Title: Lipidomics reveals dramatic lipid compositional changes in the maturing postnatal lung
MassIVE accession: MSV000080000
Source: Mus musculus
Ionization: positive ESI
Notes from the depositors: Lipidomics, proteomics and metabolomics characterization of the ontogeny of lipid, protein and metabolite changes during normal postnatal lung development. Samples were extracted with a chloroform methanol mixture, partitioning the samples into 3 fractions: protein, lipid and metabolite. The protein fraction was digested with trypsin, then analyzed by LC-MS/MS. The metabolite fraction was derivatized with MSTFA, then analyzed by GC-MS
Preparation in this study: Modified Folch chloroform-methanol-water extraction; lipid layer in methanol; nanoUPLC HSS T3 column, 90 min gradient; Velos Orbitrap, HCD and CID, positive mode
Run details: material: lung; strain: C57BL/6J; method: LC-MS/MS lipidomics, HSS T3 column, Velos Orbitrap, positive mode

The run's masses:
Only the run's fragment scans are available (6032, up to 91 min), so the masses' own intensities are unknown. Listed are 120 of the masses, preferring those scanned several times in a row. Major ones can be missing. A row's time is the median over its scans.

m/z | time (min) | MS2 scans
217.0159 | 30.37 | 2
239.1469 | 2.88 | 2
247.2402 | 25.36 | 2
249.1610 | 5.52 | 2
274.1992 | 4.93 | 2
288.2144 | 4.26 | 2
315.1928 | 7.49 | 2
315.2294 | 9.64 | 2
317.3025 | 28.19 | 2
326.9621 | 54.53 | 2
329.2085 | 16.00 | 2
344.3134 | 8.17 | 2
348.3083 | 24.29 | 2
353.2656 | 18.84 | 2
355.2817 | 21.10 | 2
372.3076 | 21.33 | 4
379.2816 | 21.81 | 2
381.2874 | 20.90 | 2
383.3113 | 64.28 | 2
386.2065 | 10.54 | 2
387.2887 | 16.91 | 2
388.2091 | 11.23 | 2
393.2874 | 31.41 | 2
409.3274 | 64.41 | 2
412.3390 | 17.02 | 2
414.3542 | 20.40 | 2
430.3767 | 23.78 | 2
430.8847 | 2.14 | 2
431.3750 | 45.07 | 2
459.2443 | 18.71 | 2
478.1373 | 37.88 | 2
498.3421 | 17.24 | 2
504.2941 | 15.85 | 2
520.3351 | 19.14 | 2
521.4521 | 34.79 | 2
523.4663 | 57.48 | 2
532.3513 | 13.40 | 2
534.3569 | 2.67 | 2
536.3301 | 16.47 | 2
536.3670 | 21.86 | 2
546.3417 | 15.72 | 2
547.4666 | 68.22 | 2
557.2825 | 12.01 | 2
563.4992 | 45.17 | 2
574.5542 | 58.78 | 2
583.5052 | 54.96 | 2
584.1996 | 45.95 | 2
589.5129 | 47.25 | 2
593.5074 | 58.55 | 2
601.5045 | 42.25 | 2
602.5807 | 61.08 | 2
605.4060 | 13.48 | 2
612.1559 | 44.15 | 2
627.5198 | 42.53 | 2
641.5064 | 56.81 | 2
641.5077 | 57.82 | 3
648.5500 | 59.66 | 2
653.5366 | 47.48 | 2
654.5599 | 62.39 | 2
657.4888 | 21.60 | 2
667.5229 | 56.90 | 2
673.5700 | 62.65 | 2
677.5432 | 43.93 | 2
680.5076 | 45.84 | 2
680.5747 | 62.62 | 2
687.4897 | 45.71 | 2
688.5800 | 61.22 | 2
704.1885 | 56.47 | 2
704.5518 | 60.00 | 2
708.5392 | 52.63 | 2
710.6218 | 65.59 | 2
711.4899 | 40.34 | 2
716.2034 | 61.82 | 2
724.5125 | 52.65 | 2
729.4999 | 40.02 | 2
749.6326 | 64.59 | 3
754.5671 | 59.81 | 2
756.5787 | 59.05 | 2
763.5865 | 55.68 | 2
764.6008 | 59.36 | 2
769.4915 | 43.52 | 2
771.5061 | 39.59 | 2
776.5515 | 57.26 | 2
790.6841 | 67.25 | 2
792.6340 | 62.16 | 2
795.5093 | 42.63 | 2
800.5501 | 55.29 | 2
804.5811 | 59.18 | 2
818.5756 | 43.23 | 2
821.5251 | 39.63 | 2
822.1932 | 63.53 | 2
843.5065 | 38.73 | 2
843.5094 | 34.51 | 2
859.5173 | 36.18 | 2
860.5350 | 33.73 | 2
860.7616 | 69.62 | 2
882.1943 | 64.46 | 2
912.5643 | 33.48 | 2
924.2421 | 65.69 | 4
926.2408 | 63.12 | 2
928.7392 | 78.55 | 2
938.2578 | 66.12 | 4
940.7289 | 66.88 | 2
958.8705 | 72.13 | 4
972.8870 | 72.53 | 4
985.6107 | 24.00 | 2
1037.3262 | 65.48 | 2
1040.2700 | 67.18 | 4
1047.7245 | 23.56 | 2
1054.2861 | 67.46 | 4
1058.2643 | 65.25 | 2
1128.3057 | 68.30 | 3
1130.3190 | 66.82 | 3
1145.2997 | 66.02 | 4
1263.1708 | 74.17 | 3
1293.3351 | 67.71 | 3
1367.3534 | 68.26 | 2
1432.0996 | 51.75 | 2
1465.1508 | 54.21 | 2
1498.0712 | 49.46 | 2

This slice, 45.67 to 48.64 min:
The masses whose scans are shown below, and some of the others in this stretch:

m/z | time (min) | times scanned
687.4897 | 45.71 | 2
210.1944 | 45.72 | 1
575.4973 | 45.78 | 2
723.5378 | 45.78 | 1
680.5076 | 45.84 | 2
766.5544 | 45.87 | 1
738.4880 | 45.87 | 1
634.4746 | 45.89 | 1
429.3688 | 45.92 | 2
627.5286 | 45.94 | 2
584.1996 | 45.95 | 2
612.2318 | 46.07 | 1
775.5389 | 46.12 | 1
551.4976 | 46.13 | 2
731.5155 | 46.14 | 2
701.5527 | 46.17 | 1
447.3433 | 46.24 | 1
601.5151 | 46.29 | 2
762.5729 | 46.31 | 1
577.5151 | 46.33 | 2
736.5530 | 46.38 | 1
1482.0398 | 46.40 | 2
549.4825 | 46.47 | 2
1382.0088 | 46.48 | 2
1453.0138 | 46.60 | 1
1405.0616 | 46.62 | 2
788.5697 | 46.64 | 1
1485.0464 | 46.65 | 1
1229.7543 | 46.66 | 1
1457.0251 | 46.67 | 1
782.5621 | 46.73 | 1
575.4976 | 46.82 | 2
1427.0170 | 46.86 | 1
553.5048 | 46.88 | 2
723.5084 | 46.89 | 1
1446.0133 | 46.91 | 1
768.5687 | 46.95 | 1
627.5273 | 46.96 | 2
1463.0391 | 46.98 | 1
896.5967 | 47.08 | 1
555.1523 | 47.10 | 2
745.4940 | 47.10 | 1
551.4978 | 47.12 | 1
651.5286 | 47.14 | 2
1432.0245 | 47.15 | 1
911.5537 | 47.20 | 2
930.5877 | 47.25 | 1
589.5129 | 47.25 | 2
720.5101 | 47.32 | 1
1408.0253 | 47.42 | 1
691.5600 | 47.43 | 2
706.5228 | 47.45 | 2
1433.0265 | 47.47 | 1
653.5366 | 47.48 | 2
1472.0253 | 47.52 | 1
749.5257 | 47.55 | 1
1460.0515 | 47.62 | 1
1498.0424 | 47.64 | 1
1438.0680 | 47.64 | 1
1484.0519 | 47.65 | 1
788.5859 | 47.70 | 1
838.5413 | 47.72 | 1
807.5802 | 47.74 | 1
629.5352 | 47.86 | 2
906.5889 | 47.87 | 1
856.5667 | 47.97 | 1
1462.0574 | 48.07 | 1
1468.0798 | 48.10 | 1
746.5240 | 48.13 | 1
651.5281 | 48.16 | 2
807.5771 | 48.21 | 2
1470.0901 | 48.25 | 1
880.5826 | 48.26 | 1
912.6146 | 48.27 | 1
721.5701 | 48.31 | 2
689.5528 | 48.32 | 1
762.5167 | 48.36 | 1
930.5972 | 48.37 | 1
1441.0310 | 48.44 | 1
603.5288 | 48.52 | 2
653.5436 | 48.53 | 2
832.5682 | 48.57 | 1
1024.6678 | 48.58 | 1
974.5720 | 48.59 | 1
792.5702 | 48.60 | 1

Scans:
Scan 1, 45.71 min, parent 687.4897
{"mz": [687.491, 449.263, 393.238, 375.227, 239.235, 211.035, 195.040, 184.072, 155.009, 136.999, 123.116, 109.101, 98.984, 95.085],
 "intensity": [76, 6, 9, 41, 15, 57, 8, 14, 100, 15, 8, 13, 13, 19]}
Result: Tentative formulas, best first: C38H72O8P+ 0.89. If right, neutral C38H71O8P, [M+H]+. If C38H72O8P+: assigned ions: 449.263 C22H42O7P+, 393.238 C19H38O6P+, 375.227 C19H36O5P+, 239.235 C16H31O+, 211.035 C6H12O6P+, 195.040 C6H12O5P+, 155.009 C3H8O5P+, 136.999 C3H6O4P+, 123.116 C9H15+, 109.101 C8H13+, 98.984 H4O4P+, 95.085 C7H11+.

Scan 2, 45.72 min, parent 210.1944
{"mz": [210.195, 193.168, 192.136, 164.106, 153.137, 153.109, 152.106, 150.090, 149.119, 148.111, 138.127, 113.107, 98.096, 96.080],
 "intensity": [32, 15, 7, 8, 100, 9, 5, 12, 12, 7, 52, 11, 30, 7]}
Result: C12H24N3+; most likely C12H23N3 as [M+H]+. No structure assigned.
Assigned peaks: m/z 210.195 precursor; m/z 193.168 C12H21N2+ loss of NH3; m/z 153.137 C9H17N2+ loss of C3H7N; m/z 149.119 C10H15N+•; m/z 138.127 C9H16N+ loss of C3H8N2; m/z 113.107 C6H13N2+ loss of C6H11N; m/z 98.096 C6H12N+ loss of C6H12N2; m/z 96.080 C6H10N+ loss of C6H14N2

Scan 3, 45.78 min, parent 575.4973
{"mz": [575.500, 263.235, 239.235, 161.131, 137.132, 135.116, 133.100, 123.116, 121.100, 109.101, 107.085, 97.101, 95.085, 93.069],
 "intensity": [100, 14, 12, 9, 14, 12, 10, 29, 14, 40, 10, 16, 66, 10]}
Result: Ion formula probably C37H67O4+.
Assigned peaks: m/z 575.500 precursor; m/z 263.235 C18H31O+; m/z 239.235 C16H31O+; m/z 161.131 C12H17+; m/z 137.132 C10H17+; m/z 135.116 C10H15+; m/z 133.100 C10H13+; m/z 123.116 C9H15+; m/z 121.100 C9H13+; m/z 109.101 C8H13+; m/z 107.085 C8H11+; m/z 97.101 C7H13+; m/z 95.085 C7H11+; m/z 93.069 C7H9+

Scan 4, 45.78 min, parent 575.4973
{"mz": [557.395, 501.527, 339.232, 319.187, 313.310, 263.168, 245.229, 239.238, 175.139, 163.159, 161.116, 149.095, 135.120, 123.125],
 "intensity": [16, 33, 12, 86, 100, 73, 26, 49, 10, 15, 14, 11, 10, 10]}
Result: Fragments with one fitting formula: 161.116 C8H17O3+, 149.095 C10H13O+.

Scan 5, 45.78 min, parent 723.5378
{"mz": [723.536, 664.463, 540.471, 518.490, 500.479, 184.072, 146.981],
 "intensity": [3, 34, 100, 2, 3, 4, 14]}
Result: A weak lead: SM 34:2;O2, C39H77N2O6P, [M+Na]+.
Assigned peaks: m/z 723.536 precursor; m/z 664.463 C36H68NNaO6P+ loss of C3H9N; m/z 540.471 C34H63NNaO2+ loss of C5H14NO4P; m/z 146.981 C2H5NaO4P+

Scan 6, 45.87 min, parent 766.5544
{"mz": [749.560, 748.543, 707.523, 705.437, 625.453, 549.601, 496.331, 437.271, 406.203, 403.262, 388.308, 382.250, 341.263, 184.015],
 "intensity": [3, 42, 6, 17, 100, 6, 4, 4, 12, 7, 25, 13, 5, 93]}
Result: Ion formula probably C40H81NO10P+. This scan alone may not settle the call.
Assigned peaks: m/z 748.543 C40H79NO9P+ loss of H2O; m/z 382.250 C28H32N+; m/z 184.015 C7H7NO3P+

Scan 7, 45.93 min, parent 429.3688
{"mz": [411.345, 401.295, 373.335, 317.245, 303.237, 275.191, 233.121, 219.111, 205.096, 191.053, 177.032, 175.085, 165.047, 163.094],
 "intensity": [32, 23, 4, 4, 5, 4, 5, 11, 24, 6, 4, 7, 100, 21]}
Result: Ion formula C29H49O2+; adduct and structure open. This scan alone may not settle the call. Some main peaks are unassigned, so the spectrum may be mixed.

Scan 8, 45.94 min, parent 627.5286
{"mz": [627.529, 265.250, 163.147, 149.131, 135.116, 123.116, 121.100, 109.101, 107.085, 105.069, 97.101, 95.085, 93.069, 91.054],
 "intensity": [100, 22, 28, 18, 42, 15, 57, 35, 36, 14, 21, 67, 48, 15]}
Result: C41H71O4+; most likely C41H72O5 as [M+H-H2O]+. No structure assigned. Class: Glycerolipids.
Assigned peaks: m/z 627.529 precursor; m/z 265.250 C18H33O+; m/z 163.147 C12H19+; m/z 149.131 C11H17+; m/z 135.116 C10H15+; m/z 123.116 C9H15+; m/z 121.100 C9H13+; m/z 109.101 C8H13+; m/z 107.085 C8H11+; m/z 105.069 C8H9+; m/z 97.101 C7H13+; m/z 95.085 C7H11+; m/z 93.069 C7H9+; m/z 91.054 C7H7+

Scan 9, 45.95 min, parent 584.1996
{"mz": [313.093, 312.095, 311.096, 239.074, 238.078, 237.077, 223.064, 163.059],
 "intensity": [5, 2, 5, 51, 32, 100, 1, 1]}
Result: The ion is best explained as C30H27FN7O5+.
Assigned peaks: m/z 313.093 C12H14FN4O5+; m/z 311.096 C21H12FN2+; m/z 239.074 C7H9N7O3+•; m/z 237.077 C10H10FN4O2+

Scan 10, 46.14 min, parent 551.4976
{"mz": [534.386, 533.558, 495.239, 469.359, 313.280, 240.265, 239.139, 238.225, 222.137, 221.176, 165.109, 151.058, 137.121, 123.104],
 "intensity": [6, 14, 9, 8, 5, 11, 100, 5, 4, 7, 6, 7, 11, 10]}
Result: Ion formula C35H67O4+; adduct and structure open. This scan alone may not settle the call.

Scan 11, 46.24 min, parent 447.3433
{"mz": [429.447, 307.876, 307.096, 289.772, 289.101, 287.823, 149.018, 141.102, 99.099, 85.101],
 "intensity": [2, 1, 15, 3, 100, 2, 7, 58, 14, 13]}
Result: Fragments with one fitting formula: 141.102 C7H13N2O+, 85.101 C6H13+.

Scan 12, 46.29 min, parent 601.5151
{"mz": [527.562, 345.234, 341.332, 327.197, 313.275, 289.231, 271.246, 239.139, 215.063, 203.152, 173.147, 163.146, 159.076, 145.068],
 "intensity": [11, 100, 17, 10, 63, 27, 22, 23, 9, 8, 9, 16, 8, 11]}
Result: Ion formula C39H69O4+; adduct and structure open. This scan alone may not settle the call. Some main peaks are unassigned, so the spectrum may be mixed.

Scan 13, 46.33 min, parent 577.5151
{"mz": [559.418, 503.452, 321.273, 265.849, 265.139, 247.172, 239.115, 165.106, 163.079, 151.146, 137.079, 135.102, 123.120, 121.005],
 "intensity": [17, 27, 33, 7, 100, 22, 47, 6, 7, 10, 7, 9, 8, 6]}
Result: Ion formula C37H69O4+; adduct and structure open. This scan alone may not settle the call. Some main peaks are unassigned, so the spectrum may be mixed.

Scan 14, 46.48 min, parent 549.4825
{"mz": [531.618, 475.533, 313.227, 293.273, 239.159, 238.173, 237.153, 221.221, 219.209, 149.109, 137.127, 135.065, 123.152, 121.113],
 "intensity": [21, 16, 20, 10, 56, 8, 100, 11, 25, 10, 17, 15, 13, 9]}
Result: Ion formula C35H65O4+; adduct and structure open. This scan alone may not settle the call.

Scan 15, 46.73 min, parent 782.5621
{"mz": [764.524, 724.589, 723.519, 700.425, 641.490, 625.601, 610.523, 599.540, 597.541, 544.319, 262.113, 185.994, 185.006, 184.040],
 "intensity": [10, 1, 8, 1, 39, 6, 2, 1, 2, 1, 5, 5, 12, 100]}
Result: Ion formula probably C44H81NO8P+.

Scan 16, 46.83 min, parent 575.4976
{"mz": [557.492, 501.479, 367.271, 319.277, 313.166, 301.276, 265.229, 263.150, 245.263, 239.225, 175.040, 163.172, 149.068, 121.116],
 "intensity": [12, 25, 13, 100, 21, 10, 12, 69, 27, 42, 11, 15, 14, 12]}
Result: Ion formula C37H67O4+; adduct and structure open. This scan alone may not settle the call. Some main peaks are unassigned, so the spectrum may be mixed.

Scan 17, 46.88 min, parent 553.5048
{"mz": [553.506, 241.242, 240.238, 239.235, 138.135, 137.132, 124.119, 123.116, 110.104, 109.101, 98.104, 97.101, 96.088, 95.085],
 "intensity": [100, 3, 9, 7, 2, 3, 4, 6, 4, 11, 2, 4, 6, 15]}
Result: Fragments with one fitting formula: 137.132 C10H17+, 123.116 C9H15+, 109.101 C8H13+, 97.101 C7H13+, 95.085 C7H11+.

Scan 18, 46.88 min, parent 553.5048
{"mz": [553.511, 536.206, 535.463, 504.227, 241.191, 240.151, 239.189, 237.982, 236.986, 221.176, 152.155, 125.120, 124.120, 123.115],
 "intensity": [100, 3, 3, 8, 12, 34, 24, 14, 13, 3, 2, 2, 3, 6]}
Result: Ion formula probably C35H67O4+. The selected precursor is its M+2 isotope peak.

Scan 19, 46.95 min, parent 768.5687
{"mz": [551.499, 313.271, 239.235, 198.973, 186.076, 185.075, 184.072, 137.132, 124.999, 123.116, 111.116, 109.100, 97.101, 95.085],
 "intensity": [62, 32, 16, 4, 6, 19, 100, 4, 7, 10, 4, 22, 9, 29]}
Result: Fragments with one fitting formula: 123.116 C9H15+, 109.100 C8H13+, 97.101 C7H13+, 95.085 C7H11+.

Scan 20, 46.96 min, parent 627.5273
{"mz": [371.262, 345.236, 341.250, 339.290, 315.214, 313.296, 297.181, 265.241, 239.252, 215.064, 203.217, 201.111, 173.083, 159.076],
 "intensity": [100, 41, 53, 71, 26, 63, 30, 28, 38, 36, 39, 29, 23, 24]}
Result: Ion formula C41H71O4+; adduct and structure open. This scan alone may not settle the call. Some main peaks are unassigned, so the spectrum may be mixed.

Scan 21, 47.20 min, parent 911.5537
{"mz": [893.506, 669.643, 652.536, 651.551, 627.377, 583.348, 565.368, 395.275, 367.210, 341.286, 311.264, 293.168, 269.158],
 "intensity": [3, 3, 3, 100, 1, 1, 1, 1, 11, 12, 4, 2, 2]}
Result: C49H84O13P+; most likely C49H83O13P as [M+H]+. No structure assigned. This scan alone may not settle the call.
Assigned peaks: m/z 651.551 C40H75O6+; m/z 367.210 C20H31O6+

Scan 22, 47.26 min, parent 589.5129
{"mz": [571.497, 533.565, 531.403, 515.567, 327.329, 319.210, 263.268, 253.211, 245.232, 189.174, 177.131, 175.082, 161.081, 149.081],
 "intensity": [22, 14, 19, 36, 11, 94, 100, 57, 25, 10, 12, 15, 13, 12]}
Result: Ion formula C38H69O4+; adduct and structure open. This scan alone may not settle the call. Some main peaks are unassigned, so the spectrum may be mixed.

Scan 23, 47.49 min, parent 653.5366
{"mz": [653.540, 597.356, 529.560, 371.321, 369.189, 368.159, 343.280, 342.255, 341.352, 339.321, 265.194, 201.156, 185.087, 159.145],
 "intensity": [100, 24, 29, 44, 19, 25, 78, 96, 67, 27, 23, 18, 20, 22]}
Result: No confident match or formula.

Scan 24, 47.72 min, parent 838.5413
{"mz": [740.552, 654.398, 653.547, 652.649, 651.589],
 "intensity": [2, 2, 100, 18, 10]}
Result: Ion formula probably C46H79NO10P+. The selected precursor is its M+2 isotope peak.

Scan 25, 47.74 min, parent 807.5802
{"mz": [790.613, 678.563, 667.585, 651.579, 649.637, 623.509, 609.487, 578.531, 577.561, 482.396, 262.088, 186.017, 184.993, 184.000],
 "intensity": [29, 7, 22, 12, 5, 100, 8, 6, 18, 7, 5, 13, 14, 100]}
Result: A weak lead: PC 34:2;O2, C42H80NO10P, [M+NH4]+. This scan alone may not settle the call.
Assigned peaks: m/z 678.563 C41H76NO6+; m/z 651.579 C41H80O3P+ loss of CH4N2O7; m/z 577.561 C37H73N2O2+; m/z 184.000 C3H7NO6P+

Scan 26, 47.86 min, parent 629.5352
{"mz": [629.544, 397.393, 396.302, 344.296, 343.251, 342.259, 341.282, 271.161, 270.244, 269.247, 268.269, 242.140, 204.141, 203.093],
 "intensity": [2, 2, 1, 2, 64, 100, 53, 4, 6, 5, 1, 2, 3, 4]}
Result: Ion formula probably C41H71O4+. The selected precursor is its M+2 isotope peak.

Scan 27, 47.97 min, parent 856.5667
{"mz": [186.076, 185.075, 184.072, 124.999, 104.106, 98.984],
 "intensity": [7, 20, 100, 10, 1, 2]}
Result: Ion formula probably C46H83NO11P+.
Assigned peaks: m/z 184.072 C5H15NO4P+; m/z 124.999 C2H6O4P+

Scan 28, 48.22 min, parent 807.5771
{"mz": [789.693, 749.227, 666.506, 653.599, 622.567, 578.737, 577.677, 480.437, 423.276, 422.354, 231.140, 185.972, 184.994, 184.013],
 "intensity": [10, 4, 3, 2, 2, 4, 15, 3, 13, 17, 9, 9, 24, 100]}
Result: Likely the lipid PC 34:2;O2 (C42H80NO10P, [M+NH4]+). This scan alone may not settle the call.
Assigned peaks: m/z 184.994 C2H6N2O6P+

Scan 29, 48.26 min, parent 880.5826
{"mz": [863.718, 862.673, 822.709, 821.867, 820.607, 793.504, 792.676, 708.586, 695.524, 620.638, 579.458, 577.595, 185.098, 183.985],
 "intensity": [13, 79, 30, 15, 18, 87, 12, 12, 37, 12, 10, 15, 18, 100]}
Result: Ion formula probably C45H87NO13P+.

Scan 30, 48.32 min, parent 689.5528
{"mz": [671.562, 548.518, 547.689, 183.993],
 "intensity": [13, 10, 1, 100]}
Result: Ion formula C38H78N2O6P+; adduct and structure open. This scan alone may not settle the call.

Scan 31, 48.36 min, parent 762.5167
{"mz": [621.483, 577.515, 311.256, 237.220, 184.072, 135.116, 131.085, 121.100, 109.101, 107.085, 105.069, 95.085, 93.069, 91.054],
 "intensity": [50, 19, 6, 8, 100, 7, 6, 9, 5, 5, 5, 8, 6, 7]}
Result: Fragments with one fitting formula: 135.116 C10H15+, 131.085 C10H11+, 121.100 C9H13+, 109.101 C8H13+, 107.085 C8H11+, 105.069 C8H9+, 95.085 C7H11+, 93.069 C7H9+, 91.054 C7H7+.

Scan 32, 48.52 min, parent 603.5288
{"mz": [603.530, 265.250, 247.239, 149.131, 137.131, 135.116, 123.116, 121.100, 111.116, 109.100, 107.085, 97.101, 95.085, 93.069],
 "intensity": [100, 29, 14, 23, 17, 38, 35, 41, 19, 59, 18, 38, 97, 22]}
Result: C39H71O4+; most likely C39H72O5 as [M+H-H2O]+. No structure assigned. Class: Glycerolipids.
Assigned peaks: m/z 603.530 precursor; m/z 265.250 C18H33O+; m/z 247.239 C18H31+; m/z 149.131 C11H17+; m/z 137.131 C10H17+; m/z 135.116 C10H15+; m/z 123.116 C9H15+; m/z 121.100 C9H13+; m/z 111.116 C8H15+; m/z 109.100 C8H13+; m/z 107.085 C8H11+; m/z 97.101 C7H13+; m/z 95.085 C7H11+; m/z 93.069 C7H9+

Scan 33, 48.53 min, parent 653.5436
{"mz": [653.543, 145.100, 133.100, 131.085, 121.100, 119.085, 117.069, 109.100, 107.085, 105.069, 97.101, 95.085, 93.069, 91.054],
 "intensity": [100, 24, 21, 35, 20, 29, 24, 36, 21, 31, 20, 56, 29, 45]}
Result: Ion formula C43H73O4+; adduct and structure open. Class: Glycerolipids.
Assigned peaks: m/z 653.543 precursor; m/z 145.100 C11H13+; m/z 133.100 C10H13+; m/z 131.085 C10H11+; m/z 121.100 C9H13+; m/z 119.085 C9H11+; m/z 117.069 C9H9+; m/z 109.100 C8H13+; m/z 107.085 C8H11+; m/z 105.069 C8H9+; m/z 97.101 C7H13+; m/z 95.085 C7H11+; m/z 93.069 C7H9+; m/z 91.054 C7H7+

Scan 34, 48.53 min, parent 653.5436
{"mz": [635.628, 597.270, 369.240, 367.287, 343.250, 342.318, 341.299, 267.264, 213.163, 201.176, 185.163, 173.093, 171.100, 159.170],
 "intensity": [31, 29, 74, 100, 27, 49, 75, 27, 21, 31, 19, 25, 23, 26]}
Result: Ion formula C43H73O4+; adduct and structure open. This scan alone may not settle the call. Some main peaks are unassigned, so the spectrum may be mixed.

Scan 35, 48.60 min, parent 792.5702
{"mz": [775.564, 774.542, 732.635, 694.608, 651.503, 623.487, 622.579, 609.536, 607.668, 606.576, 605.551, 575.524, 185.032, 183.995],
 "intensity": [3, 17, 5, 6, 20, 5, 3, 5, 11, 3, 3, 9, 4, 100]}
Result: Ion formula probably C42H83NO10P+. This scan alone may not settle the call.

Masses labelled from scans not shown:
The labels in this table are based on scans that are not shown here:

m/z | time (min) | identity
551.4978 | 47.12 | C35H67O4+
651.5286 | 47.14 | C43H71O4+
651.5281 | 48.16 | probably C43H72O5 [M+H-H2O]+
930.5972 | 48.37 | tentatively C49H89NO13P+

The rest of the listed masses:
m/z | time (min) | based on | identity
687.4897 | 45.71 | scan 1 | unlabelled
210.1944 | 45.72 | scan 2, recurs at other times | probably C12H23N3 [M+H]+ (perhaps background, or a peak's tail)
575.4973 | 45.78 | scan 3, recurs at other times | tentatively C37H67O4+ (perhaps background, or a peak's tail)
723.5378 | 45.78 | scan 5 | tentatively SM 34:2;O2, C39H77N2O6P [M+Na]+
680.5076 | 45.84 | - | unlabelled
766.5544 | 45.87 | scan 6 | tentatively C40H81NO10P+
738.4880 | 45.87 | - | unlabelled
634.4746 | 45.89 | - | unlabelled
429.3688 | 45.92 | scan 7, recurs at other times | probably C29H49O2+ (the spectrum may be mixed) (perhaps background, or a peak's tail)
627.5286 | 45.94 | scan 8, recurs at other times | probably C41H72O5 [M+H-H2O]+ (perhaps background, or a peak's tail)
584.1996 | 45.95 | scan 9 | C30H27FN7O5+
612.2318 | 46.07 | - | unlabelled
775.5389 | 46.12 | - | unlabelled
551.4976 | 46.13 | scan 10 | probably C35H67O4+
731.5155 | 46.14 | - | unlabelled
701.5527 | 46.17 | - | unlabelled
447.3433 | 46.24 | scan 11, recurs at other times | unlabelled (perhaps background, or a peak's tail)
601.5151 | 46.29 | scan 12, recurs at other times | probably C39H69O4+ (the spectrum may be mixed) (perhaps background, or a peak's tail)
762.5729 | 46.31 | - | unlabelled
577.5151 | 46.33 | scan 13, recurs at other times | probably C37H69O4+ (the spectrum may be mixed) (perhaps background, or a peak's tail)
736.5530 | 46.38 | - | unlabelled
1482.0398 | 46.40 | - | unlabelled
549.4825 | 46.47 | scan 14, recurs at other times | probably C35H65O4+ (perhaps background, or a peak's tail)
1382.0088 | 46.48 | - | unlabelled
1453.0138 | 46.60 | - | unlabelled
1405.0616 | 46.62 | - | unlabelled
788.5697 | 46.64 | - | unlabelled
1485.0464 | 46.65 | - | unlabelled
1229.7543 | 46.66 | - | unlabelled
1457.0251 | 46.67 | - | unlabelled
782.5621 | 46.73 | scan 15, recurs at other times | tentatively C44H81NO8P+ (perhaps background, or a peak's tail)
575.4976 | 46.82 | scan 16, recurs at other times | probably C37H67O4+ (the spectrum may be mixed) (perhaps background, or a peak's tail)
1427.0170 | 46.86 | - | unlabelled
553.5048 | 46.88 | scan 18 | perhaps an isotope peak of C35H67O4+
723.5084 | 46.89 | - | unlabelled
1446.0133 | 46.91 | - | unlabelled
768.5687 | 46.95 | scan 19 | unlabelled
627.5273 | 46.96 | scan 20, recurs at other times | probably C41H71O4+ (the spectrum may be mixed) (perhaps background, or a peak's tail)
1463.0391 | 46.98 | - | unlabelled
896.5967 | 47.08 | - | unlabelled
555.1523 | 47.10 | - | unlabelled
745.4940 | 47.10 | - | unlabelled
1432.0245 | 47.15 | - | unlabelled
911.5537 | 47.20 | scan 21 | probably C49H83O13P [M+H]+
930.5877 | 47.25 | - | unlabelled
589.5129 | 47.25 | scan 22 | probably C38H69O4+ (the spectrum may be mixed)
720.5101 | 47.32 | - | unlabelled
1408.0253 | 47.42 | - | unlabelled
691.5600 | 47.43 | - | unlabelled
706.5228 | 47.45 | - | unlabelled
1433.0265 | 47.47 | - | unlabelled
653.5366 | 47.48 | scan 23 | unlabelled
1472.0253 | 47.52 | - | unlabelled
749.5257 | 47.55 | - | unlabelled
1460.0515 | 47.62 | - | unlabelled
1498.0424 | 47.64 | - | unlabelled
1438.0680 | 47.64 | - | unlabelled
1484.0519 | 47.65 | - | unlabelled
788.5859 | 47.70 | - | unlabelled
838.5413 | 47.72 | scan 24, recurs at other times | perhaps an isotope peak of C46H79NO10P+ (perhaps background, or a peak's tail)
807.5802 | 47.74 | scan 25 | tentatively PC 34:2;O2, C42H80NO10P [M+NH4]+
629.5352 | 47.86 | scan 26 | perhaps an isotope peak of C41H71O4+
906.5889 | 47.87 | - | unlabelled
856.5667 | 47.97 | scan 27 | tentatively C46H83NO11P+
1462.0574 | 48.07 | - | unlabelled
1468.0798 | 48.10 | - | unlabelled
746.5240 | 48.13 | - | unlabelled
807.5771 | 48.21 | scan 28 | likely PC 34:2;O2, C42H80NO10P [M+NH4]+
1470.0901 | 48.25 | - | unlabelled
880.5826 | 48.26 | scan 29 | tentatively C45H87NO13P+
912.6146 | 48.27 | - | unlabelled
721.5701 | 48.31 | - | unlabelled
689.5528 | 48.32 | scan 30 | probably C38H78N2O6P+
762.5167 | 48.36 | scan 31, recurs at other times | unlabelled (perhaps background, or a peak's tail)
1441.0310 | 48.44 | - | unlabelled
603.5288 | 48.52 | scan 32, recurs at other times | probably C39H72O5 [M+H-H2O]+ (perhaps background, or a peak's tail)
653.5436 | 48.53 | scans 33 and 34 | C43H73O4+
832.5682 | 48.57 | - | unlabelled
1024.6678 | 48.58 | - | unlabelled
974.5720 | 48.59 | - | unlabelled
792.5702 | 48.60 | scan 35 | tentatively C42H83NO10P+